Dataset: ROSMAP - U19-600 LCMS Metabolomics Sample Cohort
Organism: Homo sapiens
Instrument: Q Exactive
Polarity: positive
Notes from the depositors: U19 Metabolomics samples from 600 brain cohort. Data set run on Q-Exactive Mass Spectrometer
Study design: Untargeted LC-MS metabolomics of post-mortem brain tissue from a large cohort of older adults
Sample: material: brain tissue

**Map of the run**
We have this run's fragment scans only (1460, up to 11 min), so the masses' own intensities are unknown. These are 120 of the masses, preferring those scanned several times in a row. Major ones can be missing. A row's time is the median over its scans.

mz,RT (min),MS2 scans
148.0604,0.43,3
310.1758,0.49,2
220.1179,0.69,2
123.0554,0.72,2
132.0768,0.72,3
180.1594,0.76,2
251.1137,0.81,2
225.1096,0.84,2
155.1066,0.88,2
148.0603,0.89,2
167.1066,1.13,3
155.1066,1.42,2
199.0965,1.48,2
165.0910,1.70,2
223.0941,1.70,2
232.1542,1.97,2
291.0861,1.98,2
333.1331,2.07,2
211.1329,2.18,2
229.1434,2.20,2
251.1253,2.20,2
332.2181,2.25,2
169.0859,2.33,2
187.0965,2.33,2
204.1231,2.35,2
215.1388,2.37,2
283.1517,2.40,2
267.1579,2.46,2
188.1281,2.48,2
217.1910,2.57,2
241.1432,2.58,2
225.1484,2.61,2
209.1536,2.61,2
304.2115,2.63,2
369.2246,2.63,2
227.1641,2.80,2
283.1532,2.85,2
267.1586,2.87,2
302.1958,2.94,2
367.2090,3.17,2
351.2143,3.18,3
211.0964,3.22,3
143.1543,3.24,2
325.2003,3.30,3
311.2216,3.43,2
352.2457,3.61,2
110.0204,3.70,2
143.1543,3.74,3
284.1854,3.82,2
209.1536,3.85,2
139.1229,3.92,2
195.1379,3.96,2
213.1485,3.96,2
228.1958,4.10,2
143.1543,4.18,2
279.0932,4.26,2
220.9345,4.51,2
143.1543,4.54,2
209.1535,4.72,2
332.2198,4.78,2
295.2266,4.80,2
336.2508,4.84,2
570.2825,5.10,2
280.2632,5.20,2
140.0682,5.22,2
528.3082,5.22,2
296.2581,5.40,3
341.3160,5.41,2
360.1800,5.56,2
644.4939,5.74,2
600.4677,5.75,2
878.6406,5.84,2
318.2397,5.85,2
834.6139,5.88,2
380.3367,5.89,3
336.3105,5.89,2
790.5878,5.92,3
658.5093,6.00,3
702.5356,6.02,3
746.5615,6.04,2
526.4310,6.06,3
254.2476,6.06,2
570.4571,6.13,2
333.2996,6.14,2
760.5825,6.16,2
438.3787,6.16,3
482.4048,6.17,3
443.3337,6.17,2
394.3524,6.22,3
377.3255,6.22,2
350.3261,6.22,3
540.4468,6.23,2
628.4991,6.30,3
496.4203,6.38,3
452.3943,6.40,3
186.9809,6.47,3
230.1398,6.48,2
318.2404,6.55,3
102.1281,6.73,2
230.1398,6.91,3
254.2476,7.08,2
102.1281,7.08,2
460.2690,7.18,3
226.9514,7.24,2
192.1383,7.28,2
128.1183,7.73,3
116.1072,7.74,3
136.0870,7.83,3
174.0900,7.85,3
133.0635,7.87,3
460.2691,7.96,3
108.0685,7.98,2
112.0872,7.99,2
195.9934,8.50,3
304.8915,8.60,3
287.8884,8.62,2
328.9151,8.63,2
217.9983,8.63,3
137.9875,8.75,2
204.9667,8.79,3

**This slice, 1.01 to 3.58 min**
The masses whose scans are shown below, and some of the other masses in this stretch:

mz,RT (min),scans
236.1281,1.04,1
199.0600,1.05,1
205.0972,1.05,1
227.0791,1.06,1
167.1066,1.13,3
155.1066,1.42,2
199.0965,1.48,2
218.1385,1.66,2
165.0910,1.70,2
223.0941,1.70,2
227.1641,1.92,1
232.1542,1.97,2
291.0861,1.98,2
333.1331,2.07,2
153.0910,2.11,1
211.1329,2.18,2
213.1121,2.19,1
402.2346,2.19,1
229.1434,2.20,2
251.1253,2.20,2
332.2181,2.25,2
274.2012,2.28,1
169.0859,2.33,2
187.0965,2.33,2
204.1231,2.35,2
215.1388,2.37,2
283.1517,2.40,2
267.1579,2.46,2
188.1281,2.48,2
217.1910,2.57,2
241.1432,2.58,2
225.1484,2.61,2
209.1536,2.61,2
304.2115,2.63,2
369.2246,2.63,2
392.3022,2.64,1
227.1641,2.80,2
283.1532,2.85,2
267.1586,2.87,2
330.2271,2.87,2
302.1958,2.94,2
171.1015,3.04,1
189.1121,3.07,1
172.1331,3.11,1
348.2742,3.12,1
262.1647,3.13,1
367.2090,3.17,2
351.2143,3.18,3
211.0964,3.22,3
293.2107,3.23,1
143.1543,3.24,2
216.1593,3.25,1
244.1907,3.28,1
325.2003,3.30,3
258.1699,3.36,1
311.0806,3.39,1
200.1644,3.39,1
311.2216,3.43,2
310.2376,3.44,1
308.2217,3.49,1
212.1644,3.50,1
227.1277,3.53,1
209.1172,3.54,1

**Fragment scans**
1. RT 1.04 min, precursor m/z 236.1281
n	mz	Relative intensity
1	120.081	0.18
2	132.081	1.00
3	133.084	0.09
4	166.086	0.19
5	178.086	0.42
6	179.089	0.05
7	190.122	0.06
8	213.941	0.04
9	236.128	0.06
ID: Likely 2-(3-oxobutylamino)-3-phenylpropanoic acid, CC(=O)CCNC(Cc1ccccc1)C(=O)O (C13H17NO3, [M+H]+). Confidence 0.71. Class: Carboxylic acids and derivatives.
Peak formulas, by exact mass: 236.128 C13H18NO3+ (precursor); 190.122 C12H16NO+ loss of CH2O2; 178.086 C10H12NO2+ (piece *CNC(Cc1ccccc1)C(=O)O); 166.086 C9H12NO2+ (piece *NC(Cc1ccccc1)C(=O)O); 132.081 C9H10N+ loss of C4H8O3; 120.081 C8H10N+ phenylalanine immonium
Chance of each structure for C13H17NO3 [M+H]+: 2-(3-oxobutylamino)-3-phenylpropanoic acid, CC(=O)CCNC(Cc1ccccc1)C(=O)O 71%; not listed 29%

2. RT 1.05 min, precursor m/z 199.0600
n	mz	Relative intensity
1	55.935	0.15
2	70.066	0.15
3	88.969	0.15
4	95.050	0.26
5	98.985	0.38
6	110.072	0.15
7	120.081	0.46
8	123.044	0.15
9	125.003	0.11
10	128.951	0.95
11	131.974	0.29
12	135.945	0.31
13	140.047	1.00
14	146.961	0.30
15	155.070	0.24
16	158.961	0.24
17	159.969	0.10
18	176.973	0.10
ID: Neutral losses: CO2 to 155.070. Fragments with one fitting formula: 155.070 C8H11O3+, 123.044 C7H7O2+, 120.081 C8H10N+, 95.050 C6H7O+.

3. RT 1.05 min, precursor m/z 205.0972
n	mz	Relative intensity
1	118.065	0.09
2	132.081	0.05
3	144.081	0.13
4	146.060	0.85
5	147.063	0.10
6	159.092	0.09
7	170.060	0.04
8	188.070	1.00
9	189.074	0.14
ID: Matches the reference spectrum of Tryptophan. Formula C11H12N2O2, ion [M+H]+, structure NC(Cc1c[nH]c2ccccc12)C(=O)O. Could also be O=C(O)CNCc1c[nH]c2ccccc12. Class: Organoheterocyclic compounds / Indoles and derivatives.
Peak formulas, by exact mass: 188.070 C11H10NO2+ loss of NH3; 170.060 C11H8NO+ loss of H2O + NH3; 159.092 C10H11N2+ loss of CH2O2; 146.060 C9H8NO+ loss of C2H5NO; 144.081 C10H10N+ loss of CH3NO2; 132.081 C9H10N+ loss of C2H3NO2; 118.065 C8H8N+ loss of C3H5NO2

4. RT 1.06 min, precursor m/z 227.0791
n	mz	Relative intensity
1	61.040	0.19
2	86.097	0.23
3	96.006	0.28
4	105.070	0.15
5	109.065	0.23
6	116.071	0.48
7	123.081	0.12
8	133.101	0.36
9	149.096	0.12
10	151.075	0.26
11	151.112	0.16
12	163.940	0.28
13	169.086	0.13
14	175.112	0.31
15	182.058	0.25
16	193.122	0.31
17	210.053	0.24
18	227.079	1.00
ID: Elutes with scan 3, and the two masses fit one molecule, C11H12N2O2, as [M+H]+ there and [M+Na]+ here. Tentatively Tryptophan, NC(Cc1c[nH]c2ccccc12)C(=O)O (C11H12N2O2, [M+Na]+). Confidence 0.63.
Peak formulas, by exact mass: 227.079 C11H12N2NaO2+ (precursor); 210.053 C11H9NNaO2+ loss of NH3; 182.058 C10H9NNaO+ loss of CH3NO; 169.086 C10H12NNa+•; 151.075 C9H11O2+ loss of C2HN2Na; 123.081 C8H11O+ loss of C3HN2NaO; 116.071 C5H10NO2+ loss of C6H2NNa; 109.065 C7H9O+ loss of C4H3N2NaO; 105.070 C8H9+ loss of C3H3N2NaO2; 96.006 C2H3NNaO2+ loss of C9H9N
Chance of each structure for C11H12N2O2 [M+Na]+: Tryptophan, NC(Cc1c[nH]c2ccccc12)C(=O)O 63%; not listed 37%

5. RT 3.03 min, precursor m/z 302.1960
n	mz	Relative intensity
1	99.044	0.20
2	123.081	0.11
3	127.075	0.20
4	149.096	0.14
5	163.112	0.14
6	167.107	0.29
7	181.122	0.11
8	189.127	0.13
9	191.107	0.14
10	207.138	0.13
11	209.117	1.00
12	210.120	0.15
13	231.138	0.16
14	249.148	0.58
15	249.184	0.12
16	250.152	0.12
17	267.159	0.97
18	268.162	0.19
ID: Likely formula C15H24O5 ([M+NH4]+, ion C15H28NO5+). Confidence 0.98.
Peak formulas, by exact mass: 267.159 C15H23O4+ loss of H2O + NH3; 249.148 C15H21O3+ loss of 2 H2O + NH3; 231.138 C15H19O2+; 209.117 C12H17O3+; 207.138 C13H19O2+; 191.107 C12H15O2+; 189.127 C13H17O+; 181.122 C11H17O2+ loss of C4H11NO3; 167.107 C10H15O2+ loss of C5H13NO3; 163.112 C11H15O+; 149.096 C10H13O+; 127.075 C7H11O2+ loss of C8H17NO3; 123.081 C8H11O+ loss of C7H17NO4; 99.044 C5H7O2+

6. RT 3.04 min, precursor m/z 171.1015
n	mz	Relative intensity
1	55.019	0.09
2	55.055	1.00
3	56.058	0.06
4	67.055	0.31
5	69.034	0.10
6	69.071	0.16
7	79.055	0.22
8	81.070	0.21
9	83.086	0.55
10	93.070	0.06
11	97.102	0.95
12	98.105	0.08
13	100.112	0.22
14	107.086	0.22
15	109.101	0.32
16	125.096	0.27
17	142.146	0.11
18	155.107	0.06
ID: Likely formula C9H14O3 ([M+H]+, ion C9H15O3+). Confidence 0.75.
Peak formulas, by exact mass: 125.096 C8H13O+ loss of CH2O2; 109.101 C8H13+ loss of CH2O3; 107.086 C8H11+ loss of CH2O2 + H2O; 97.102 C7H13+ loss of C2H2O3; 93.070 C7H9+ loss of C2H6O3; 83.086 C6H11+ loss of C3H4O3; 81.070 C6H9+ loss of C3H6O3; 79.055 C6H7+ loss of C3H8O3; 69.071 C5H9+ loss of C4H6O3; 69.034 C4H5O+ loss of C5H10O2; 67.055 C5H7+ loss of C4H8O3; 55.055 C4H7+ loss of C5H8O3; 55.019 C3H3O+ loss of C6H12O2

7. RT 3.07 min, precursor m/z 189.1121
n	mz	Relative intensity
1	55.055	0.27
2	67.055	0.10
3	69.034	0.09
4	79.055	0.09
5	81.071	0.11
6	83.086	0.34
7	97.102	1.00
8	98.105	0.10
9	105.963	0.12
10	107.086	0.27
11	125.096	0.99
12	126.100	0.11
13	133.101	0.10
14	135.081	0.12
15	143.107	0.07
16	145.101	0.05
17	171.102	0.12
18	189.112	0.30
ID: C9H16O4, seen as [M+H]+. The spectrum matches Azelaic acid, O=C(O)CCCCCCCC(=O)O (MSI level 2). In shorthand, FA 9:1;O2. Class: Fatty Acyls.
Peak formulas, by exact mass: 189.112 C9H17O4+ (precursor); 171.102 C9H15O3+ loss of H2O; 143.107 C8H15O2+ loss of CH2O2; 135.081 C9H11O+ loss of 3 H2O; 125.096 C8H13O+ loss of CH2O2 + H2O; 107.086 C8H11+; 97.102 C7H13+ loss of C2H4O4; 83.086 C6H11+ loss of C3H6O4; 81.071 C6H9+ loss of C3H8O4; 79.055 C6H7+; 69.034 C4H5O+ loss of C5H12O3; 67.055 C5H7+ loss of C4H10O4; 55.055 C4H7+ loss of C5H10O4

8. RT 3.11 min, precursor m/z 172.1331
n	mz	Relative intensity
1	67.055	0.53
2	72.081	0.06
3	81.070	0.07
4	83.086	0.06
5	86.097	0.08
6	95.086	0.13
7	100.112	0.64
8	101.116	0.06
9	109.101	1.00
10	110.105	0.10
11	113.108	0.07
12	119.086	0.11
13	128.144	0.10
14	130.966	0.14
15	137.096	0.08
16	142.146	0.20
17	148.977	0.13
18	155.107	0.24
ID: Ion formula C9H18NO2+; adduct and structure open. Confidence 1.00.
Peak formulas, by exact mass: 155.107 C9H15O2+ loss of NH3; 137.096 C9H13O+ loss of H2O + NH3; 119.086 C9H11+ loss of 2 H2O + NH3; 109.101 C8H13+ loss of CH5NO2; 95.086 C7H11+ loss of C2H7NO2; 83.086 C6H11+ loss of C3H7NO2; 81.070 C6H9+ loss of C3H9NO2; 67.055 C5H7+ loss of C4H11NO2

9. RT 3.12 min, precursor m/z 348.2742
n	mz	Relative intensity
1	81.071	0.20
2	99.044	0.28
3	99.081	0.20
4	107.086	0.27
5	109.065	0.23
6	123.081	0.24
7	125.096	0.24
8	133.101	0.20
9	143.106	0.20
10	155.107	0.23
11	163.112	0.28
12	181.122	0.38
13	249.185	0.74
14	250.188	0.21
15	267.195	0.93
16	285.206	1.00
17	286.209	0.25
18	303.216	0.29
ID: Likely formula C18H34O5 ([M+NH4]+, ion C18H38NO5+). Confidence 0.91.
Peak formulas, by exact mass: 285.206 C16H29O4+; 249.185 C16H25O2+; 181.122 C11H17O2+; 163.112 C11H15O+; 155.107 C9H15O2+; 143.106 C8H15O2+; 133.101 C10H13+; 125.096 C8H13O+; 123.081 C8H11O+; 109.065 C7H9O+; 107.086 C8H11+; 99.081 C6H11O+; 99.044 C5H7O2+; 81.071 C6H9+

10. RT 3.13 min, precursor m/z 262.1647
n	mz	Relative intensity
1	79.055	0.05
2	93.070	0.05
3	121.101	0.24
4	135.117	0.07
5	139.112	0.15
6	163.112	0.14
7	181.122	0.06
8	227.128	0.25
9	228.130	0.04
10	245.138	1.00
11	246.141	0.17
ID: Ion formula C12H24NO5+; adduct and structure open. Confidence 1.00.
Peak formulas, by exact mass: 245.138 C12H21O5+ loss of NH3; 227.128 C12H19O4+ loss of H2O + NH3; 181.122 C11H17O2+; 163.112 C11H15O+; 139.112 C9H15O+ loss of C3H9NO4; 135.117 C10H15+; 121.101 C9H13+; 93.070 C7H9+; 79.055 C6H7+

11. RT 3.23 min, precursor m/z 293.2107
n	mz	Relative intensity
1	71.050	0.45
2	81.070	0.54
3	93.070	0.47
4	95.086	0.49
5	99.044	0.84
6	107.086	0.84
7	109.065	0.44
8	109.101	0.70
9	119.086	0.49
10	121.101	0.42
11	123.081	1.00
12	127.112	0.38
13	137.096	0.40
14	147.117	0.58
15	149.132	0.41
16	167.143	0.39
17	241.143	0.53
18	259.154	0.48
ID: Ion formula C18H29O3+; adduct and structure open. Confidence 1.00.
Peak formulas, by exact mass: 167.143 C11H19O+ loss of C7H10O2; 149.132 C11H17+ loss of C7H12O3; 147.117 C11H15+ loss of C7H14O3; 137.096 C9H13O+ loss of C9H16O2; 127.112 C8H15O+ loss of C10H14O2; 123.081 C8H11O+ loss of C10H18O2; 121.101 C9H13+ loss of C9H16O3; 119.086 C9H11+ loss of C9H18O3; 109.101 C8H13+ loss of C10H16O3; 109.065 C7H9O+ loss of C11H20O2; 107.086 C8H11+ loss of C10H18O3; 99.044 C5H7O2+ loss of C13H22O; 95.086 C7H11+ loss of C11H18O3; 93.070 C7H9+; 81.070 C6H9+; 71.050 C4H7O+

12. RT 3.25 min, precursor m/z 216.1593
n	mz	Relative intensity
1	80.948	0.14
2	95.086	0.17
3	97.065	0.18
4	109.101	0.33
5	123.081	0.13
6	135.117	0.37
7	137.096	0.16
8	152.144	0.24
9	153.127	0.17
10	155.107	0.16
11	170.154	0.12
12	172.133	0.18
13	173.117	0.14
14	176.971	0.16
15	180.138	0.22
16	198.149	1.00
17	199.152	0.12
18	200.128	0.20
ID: Likely formula C11H21NO3 ([M+H]+, ion C11H22NO3+). Confidence 0.85.
Peak formulas, by exact mass: 200.128 C10H18NO3+ loss of CH4; 198.149 C11H20NO2+ loss of H2O; 180.138 C11H18NO+ loss of 2 H2O; 173.117 C9H17O3+ loss of C2H5N; 172.133 C9H18NO2+ loss of C2H4O; 170.154 C10H20NO+ loss of CH2O2; 155.107 C9H15O2+ loss of C2H7NO; 153.127 C10H17O+ loss of CH5NO2; 152.144 C10H18N+ loss of CH2O2 + H2O; 137.096 C9H13O+; 135.117 C10H15+; 123.081 C8H11O+; 109.101 C8H13+ loss of C3H9NO3; 97.065 C6H9O+ loss of C5H13NO2; 95.086 C7H11+ loss of C4H11NO3
Chance of each structure for C11H21NO3 [M+H]+: 11-amino-11-oxoundecanoic acid, NC(=O)CCCCCCCCCC(=O)O (in silico) 17%; not listed 83%

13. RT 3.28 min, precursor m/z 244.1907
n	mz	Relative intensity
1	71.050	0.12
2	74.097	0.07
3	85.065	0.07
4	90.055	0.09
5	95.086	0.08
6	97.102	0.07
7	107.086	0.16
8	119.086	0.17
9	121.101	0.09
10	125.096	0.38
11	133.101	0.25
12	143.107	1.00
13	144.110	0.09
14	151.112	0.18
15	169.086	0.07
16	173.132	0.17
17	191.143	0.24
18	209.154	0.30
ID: Likely formula C13H22O3 ([M+NH4]+, ion C13H26NO3+). Confidence 0.97.
Peak formulas, by exact mass: 209.154 C13H21O2+ loss of H2O + NH3; 191.143 C13H19O+ loss of 2 H2O + NH3; 173.132 C13H17+; 151.112 C10H15O+; 143.107 C8H15O2+ loss of C5H11NO; 133.101 C10H13+; 125.096 C8H13O+ loss of C5H13NO2; 121.101 C9H13+; 119.086 C9H11+; 107.086 C8H11+; 97.102 C7H13+ loss of C6H13NO3; 95.086 C7H11+ loss of C6H15NO3; 85.065 C5H9O+ loss of C8H17NO2; 71.050 C4H7O+ loss of C9H19NO2

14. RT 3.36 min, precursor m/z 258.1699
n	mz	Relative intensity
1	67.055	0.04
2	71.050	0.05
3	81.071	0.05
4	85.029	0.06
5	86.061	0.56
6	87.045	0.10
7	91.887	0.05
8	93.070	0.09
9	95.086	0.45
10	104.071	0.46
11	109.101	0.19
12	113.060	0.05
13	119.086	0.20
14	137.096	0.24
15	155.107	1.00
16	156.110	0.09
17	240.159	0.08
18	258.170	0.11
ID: Likely formula C13H23NO4 ([M+H]+, ion C13H24NO4+). Confidence 0.88.
Peak formulas, by exact mass: 258.170 C13H24NO4+ (precursor); 240.159 C13H22NO3+ loss of H2O; 155.107 C9H15O2+ loss of C4H9NO2; 137.096 C9H13O+ loss of C4H11NO3; 119.086 C9H11+; 113.060 C6H9O2+ loss of C7H15NO2; 109.101 C8H13+ loss of C5H11NO4; 104.071 C4H10NO2+ loss of C9H14O2; 95.086 C7H11+ loss of C6H13NO4; 93.070 C7H9+ loss of C6H15NO4; 87.045 C4H7O2+ loss of C9H17NO2; 86.061 C4H8NO+ loss of C9H16O3; 85.029 C4H5O2+ loss of C9H19NO2; 81.071 C6H9+ loss of C7H15NO4; 71.050 C4H7O+ loss of C9H17NO3; 67.055 C5H7+ loss of C8H17NO4

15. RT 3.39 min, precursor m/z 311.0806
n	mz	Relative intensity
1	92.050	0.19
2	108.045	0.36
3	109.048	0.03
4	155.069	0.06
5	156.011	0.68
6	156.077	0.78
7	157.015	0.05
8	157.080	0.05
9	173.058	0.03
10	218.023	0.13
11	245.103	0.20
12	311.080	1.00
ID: Putatively Sulfadimethoxine (C12H14N4O4S, [M+H]+): COc1cc(NS(=O)(=O)c2ccc(N)cc2)nc(OC)n1 The spectrum does not separate it from Sulfadoxine (COc1ncnc(NS(=O)(=O)c2ccc(N)cc2)c1OC). (Benzenoids / Benzene and substituted derivatives).
Peak formulas, by exact mass: 311.080 C12H15N4O4S+ (precursor); 245.103 C12H13N4O2+ loss of H2O2S; 218.023 C6H8N3O4S+ loss of C6H7N; 156.077 C6H10N3O2+ loss of C6H5NO2S; 156.011 C6H6NO2S+ loss of C6H9N3O2; 108.045 C6H6NO+; 92.050 C6H6N+

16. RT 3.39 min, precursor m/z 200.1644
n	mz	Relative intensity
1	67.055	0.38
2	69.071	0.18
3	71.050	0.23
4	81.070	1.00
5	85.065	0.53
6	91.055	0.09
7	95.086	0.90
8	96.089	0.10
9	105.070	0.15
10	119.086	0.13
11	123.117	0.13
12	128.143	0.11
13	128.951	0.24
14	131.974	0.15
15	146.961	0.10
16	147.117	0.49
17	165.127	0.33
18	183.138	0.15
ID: Ion formula C11H22NO2+; adduct and structure open. Confidence 0.96.
Peak formulas, by exact mass: 183.138 C11H19O2+ loss of NH3; 165.127 C11H17O+ loss of H2O + NH3; 147.117 C11H15+ loss of 2 H2O + NH3; 123.117 C9H15+ loss of C2H7NO2; 119.086 C9H11+; 105.070 C8H9+; 95.086 C7H11+ loss of C4H11NO2; 91.055 C7H7+; 85.065 C5H9O+ loss of C6H13NO; 81.070 C6H9+ loss of C5H13NO2; 71.050 C4H7O+ loss of C7H15NO; 69.071 C5H9+ loss of C6H13NO2; 67.055 C5H7+ loss of C6H15NO2

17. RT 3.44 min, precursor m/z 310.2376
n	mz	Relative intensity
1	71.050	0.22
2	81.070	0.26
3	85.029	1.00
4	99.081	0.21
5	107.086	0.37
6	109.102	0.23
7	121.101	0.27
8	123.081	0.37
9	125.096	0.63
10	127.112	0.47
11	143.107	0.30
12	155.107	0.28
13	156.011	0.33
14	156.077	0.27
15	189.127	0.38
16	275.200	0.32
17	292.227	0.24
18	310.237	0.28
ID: Ion formula C18H32NO3+; adduct and structure open. Confidence 0.99.
Peak formulas, by exact mass: 310.237 C18H32NO3+ (precursor); 292.227 C18H30NO2+ loss of H2O; 155.107 C9H15O2+ loss of C9H17NO; 143.107 C8H15O2+ loss of C10H17NO; 127.112 C8H15O+ loss of C10H17NO2; 125.096 C8H13O+ loss of C10H19NO2; 123.081 C8H11O+ loss of C10H21NO2; 121.101 C9H13+ loss of C9H19NO3; 109.102 C8H13+; 107.086 C8H11+; 99.081 C6H11O+; 85.029 C4H5O2+; 81.070 C6H9+; 71.050 C4H7O+

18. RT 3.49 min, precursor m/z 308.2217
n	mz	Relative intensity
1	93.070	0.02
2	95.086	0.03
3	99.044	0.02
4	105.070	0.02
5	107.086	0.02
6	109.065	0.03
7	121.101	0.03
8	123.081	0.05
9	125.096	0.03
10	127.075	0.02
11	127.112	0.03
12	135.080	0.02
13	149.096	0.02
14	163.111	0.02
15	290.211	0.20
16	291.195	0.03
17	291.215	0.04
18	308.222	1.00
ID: Ion formula C18H30NO3+; adduct and structure open. Confidence 1.00.
Peak formulas, by exact mass: 308.222 C18H30NO3+ (precursor); 291.195 C18H27O3+ loss of NH3; 290.211 C18H28NO2+ loss of H2O; 163.111 C11H15O+ loss of C7H15NO2; 149.096 C10H13O+ loss of C8H17NO2; 135.080 C9H11O+ loss of C9H19NO2; 127.112 C8H15O+ loss of C10H15NO2; 127.075 C7H11O2+ loss of C11H19NO; 125.096 C8H13O+ loss of C10H17NO2; 123.081 C8H11O+ loss of C10H19NO2; 121.101 C9H13+ loss of C9H17NO3; 109.065 C7H9O+ loss of C11H21NO2; 107.086 C8H11+; 105.070 C8H9+; 99.044 C5H7O2+; 95.086 C7H11+; 93.070 C7H9+

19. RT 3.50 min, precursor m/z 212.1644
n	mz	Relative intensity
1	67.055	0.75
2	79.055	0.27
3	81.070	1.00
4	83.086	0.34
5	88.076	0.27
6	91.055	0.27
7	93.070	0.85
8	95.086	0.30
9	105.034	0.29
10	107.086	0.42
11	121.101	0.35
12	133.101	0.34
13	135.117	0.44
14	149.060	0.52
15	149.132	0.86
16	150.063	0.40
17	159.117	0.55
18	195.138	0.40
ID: Ion formula C12H22NO2+; adduct and structure open. Confidence 1.00.
Peak formulas, by exact mass: 195.138 C12H19O2+ loss of NH3; 159.117 C12H15+ loss of 2 H2O + NH3; 149.132 C11H17+ loss of CH5NO2; 135.117 C10H15+ loss of C2H7NO2; 133.101 C10H13+; 121.101 C9H13+ loss of C3H9NO2; 107.086 C8H11+ loss of C4H11NO2; 105.034 C7H5O+; 95.086 C7H11+ loss of C5H11NO2; 93.070 C7H9+ loss of C5H13NO2; 91.055 C7H7+; 83.086 C6H11+ loss of C6H11NO2; 81.070 C6H9+ loss of C6H13NO2; 79.055 C6H7+ loss of C6H15NO2; 67.055 C5H7+ loss of C7H15NO2

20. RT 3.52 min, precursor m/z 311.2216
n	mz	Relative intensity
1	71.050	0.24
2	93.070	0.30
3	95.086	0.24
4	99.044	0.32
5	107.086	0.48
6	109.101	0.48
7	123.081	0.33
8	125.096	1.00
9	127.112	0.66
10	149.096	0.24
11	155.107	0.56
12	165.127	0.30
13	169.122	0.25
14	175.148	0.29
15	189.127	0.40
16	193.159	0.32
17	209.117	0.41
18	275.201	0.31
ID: Ion formula C18H31O4+; adduct and structure open. Confidence 1.00.
Peak formulas, by exact mass: 275.201 C18H27O2+ loss of 2 H2O; 209.117 C12H17O3+ loss of C6H14O; 193.159 C13H21O+ loss of C5H10O3; 175.148 C13H19+ loss of C5H12O4; 169.122 C10H17O2+ loss of C8H14O2; 165.127 C11H17O+ loss of C7H14O3; 155.107 C9H15O2+ loss of C9H16O2; 149.096 C10H13O+ loss of C8H18O3; 127.112 C8H15O+ loss of C10H16O3; 125.096 C8H13O+ loss of C10H18O3; 123.081 C8H11O+ loss of C10H20O3; 109.101 C8H13+; 107.086 C8H11+; 99.044 C5H7O2+; 95.086 C7H11+; 93.070 C7H9+; 71.050 C4H7O+

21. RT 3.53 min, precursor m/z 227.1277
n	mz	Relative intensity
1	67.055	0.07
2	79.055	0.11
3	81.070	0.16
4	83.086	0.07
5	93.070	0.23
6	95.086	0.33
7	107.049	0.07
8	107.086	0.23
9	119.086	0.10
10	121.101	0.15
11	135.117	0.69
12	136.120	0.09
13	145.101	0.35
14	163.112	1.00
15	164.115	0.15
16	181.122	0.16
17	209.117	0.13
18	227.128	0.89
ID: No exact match. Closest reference: Dodecanedioic acid, O=C(O)CCCCCCCCCCC(=O)O ([M+H]+ 231.1591), shifted by -4.0313 (-H4). That gives C12H18O4 ([M+H]+). The formula is firmer than the structure.
Peak formulas, by exact mass: 227.128 C12H19O4+ (precursor); 209.117 C12H17O3+ loss of H2O; 181.122 C11H17O2+ loss of CH2O2; 163.112 C11H15O+ loss of CH2O2 + H2O; 145.101 C11H13+; 135.117 C10H15+ loss of C2H4O4; 121.101 C9H13+ loss of C3H6O4; 119.086 C9H11+ loss of C3H8O4; 107.086 C8H11+ loss of C4H8O4; 107.049 C7H7O+ loss of C5H12O3; 95.086 C7H11+ loss of C5H8O4; 93.070 C7H9+ loss of C5H10O4; 83.086 C6H11+ loss of C6H8O4; 81.070 C6H9+ loss of C6H10O4; 79.055 C6H7+ loss of C6H12O4; 67.055 C5H7+ loss of C7H12O4

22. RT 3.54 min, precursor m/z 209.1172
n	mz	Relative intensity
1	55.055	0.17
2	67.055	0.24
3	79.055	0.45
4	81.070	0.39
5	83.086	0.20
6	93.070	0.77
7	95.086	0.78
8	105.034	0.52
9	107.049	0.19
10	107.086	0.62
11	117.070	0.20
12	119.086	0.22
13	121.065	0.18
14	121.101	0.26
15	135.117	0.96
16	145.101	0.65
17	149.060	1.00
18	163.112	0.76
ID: Elutes with scan 21, and the two masses fit one molecule, C12H18O4, as [M+H]+ there and [M+H-H2O]+ here. That would make the ion C12H17O3+.
Peak formulas, by exact mass: 163.112 C11H15O+ loss of CH2O2; 149.060 C9H9O2+ loss of C3H8O; 145.101 C11H13+ loss of CH2O2 + H2O; 135.117 C10H15+ loss of C2H2O3; 121.101 C9H13+ loss of C3H4O3; 121.065 C8H9O+ loss of C4H8O2; 119.086 C9H11+ loss of C3H6O3; 117.070 C9H9+ loss of C3H8O3; 107.086 C8H11+ loss of C4H6O3; 107.049 C7H7O+ loss of C5H10O2; 105.034 C7H5O+ loss of C5H12O2; 95.086 C7H11+ loss of C5H6O3; 93.070 C7H9+ loss of C5H8O3; 83.086 C6H11+ loss of C6H6O3; 81.070 C6H9+ loss of C6H8O3; 79.055 C6H7+ loss of C6H10O3; 67.055 C5H7+ loss of C7H10O3; 55.055 C4H7+ loss of C8H10O3

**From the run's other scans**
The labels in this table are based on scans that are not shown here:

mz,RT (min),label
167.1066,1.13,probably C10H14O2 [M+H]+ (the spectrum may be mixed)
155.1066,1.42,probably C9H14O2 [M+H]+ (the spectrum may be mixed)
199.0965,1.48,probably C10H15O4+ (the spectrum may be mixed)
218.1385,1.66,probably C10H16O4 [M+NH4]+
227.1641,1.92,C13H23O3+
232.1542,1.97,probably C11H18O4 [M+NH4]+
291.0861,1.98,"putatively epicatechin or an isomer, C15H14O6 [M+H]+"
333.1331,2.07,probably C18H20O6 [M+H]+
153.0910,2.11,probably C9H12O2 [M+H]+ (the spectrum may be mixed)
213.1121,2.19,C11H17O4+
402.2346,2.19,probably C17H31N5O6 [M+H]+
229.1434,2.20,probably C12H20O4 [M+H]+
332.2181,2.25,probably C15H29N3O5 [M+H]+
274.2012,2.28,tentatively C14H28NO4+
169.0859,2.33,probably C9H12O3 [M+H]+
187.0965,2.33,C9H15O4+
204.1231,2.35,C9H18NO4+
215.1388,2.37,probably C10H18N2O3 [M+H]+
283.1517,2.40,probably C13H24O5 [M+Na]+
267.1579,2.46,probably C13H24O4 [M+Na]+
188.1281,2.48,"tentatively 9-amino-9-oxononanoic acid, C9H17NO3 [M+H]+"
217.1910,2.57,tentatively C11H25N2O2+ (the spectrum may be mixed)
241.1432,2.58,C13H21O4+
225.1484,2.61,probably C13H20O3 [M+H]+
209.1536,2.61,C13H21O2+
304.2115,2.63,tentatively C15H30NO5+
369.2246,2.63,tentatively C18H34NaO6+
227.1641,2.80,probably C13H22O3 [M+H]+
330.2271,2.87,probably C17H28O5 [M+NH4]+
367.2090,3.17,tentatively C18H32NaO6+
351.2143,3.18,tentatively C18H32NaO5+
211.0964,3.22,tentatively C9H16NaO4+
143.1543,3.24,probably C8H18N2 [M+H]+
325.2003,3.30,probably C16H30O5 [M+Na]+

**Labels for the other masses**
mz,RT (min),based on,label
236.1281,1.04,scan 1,"likely 2-(3-oxobutylamino)-3-phenylpropanoic acid, C13H17NO3 [M+H]+"
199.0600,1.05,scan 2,unknown
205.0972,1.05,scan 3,"putatively Tryptophan or an isomer, C11H12N2O2 [M+H]+"
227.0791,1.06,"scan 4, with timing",probably [M+Na]+ of the molecule that gives 205.0972 (putatively Tryptophan or an isomer)
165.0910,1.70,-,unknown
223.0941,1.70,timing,probably [M+Na]+ of the molecule that gives 218.1385 (C10H16O4)
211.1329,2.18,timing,probably [M+H-H2O]+ of the molecule that gives 229.1434 (C12H20O4)
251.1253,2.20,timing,probably [M+Na]+ of the molecule that gives 229.1434 (C12H20O4)
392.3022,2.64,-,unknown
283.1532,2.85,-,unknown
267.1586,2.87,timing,probably [M+H-H2O]+ of the molecule that gives 302.1958 (C15H24O5)
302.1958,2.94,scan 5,probably C15H24O5 [M+NH4]+
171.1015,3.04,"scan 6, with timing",probably [M+H-H2O]+ of the molecule that gives 189.1121 (putatively Azelaic acid)
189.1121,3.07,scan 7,"putatively Azelaic acid, C9H16O4 [M+H]+"
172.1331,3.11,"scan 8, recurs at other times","C9H18NO2+ (perhaps background, or a peak's tail)"
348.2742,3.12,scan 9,probably C18H34O5 [M+NH4]+
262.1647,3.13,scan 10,C12H24NO5+
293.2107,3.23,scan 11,C18H29O3+
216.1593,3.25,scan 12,probably C11H21NO3 [M+H]+
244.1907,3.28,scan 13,probably C13H22O3 [M+NH4]+
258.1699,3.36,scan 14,probably C13H23NO4 [M+H]+
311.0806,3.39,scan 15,"putatively Sulfadimethoxine or an isomer, C12H14N4O4S [M+H]+, often an added standard"
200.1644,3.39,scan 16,C11H22NO2+
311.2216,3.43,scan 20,C18H31O4+
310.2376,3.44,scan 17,C18H32NO3+
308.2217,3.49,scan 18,C18H30NO3+
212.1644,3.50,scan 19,C12H22NO2+
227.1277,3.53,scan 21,probably C12H18O4 [M+H]+
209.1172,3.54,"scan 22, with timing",probably [M+H-H2O]+ of the molecule that gives 227.1277 (C12H18O4)

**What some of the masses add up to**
- At 1.05 min, 2 masses probably come from one molecule, putatively Tryptophan or an isomer (C11H12N2O2): 205.0972 [M+H]+ and 227.0791 [M+Na]+.
- At 1.66 min, 2 masses probably come from one molecule, C10H16O4: 218.1385 [M+NH4]+ and 223.0941 [M+Na]+.
- At 2.20 min, 3 masses probably come from one molecule, C12H20O4: 229.1434 [M+H]+, 251.1253 [M+Na]+ and 211.1329 [M+H-H2O]+.
- At 2.94 min, 2 masses probably come from one molecule, C15H24O5: 302.1958 [M+NH4]+ and 267.1586 [M+H-H2O]+.
- At 3.07 min, 2 masses probably come from one molecule, putatively Azelaic acid (C9H16O4): 189.1121 [M+H]+ and 171.1015 [M+H-H2O]+.
- At 3.53 min, 2 masses probably come from one molecule, C12H18O4: 227.1277 [M+H]+ and 209.1172 [M+H-H2O]+.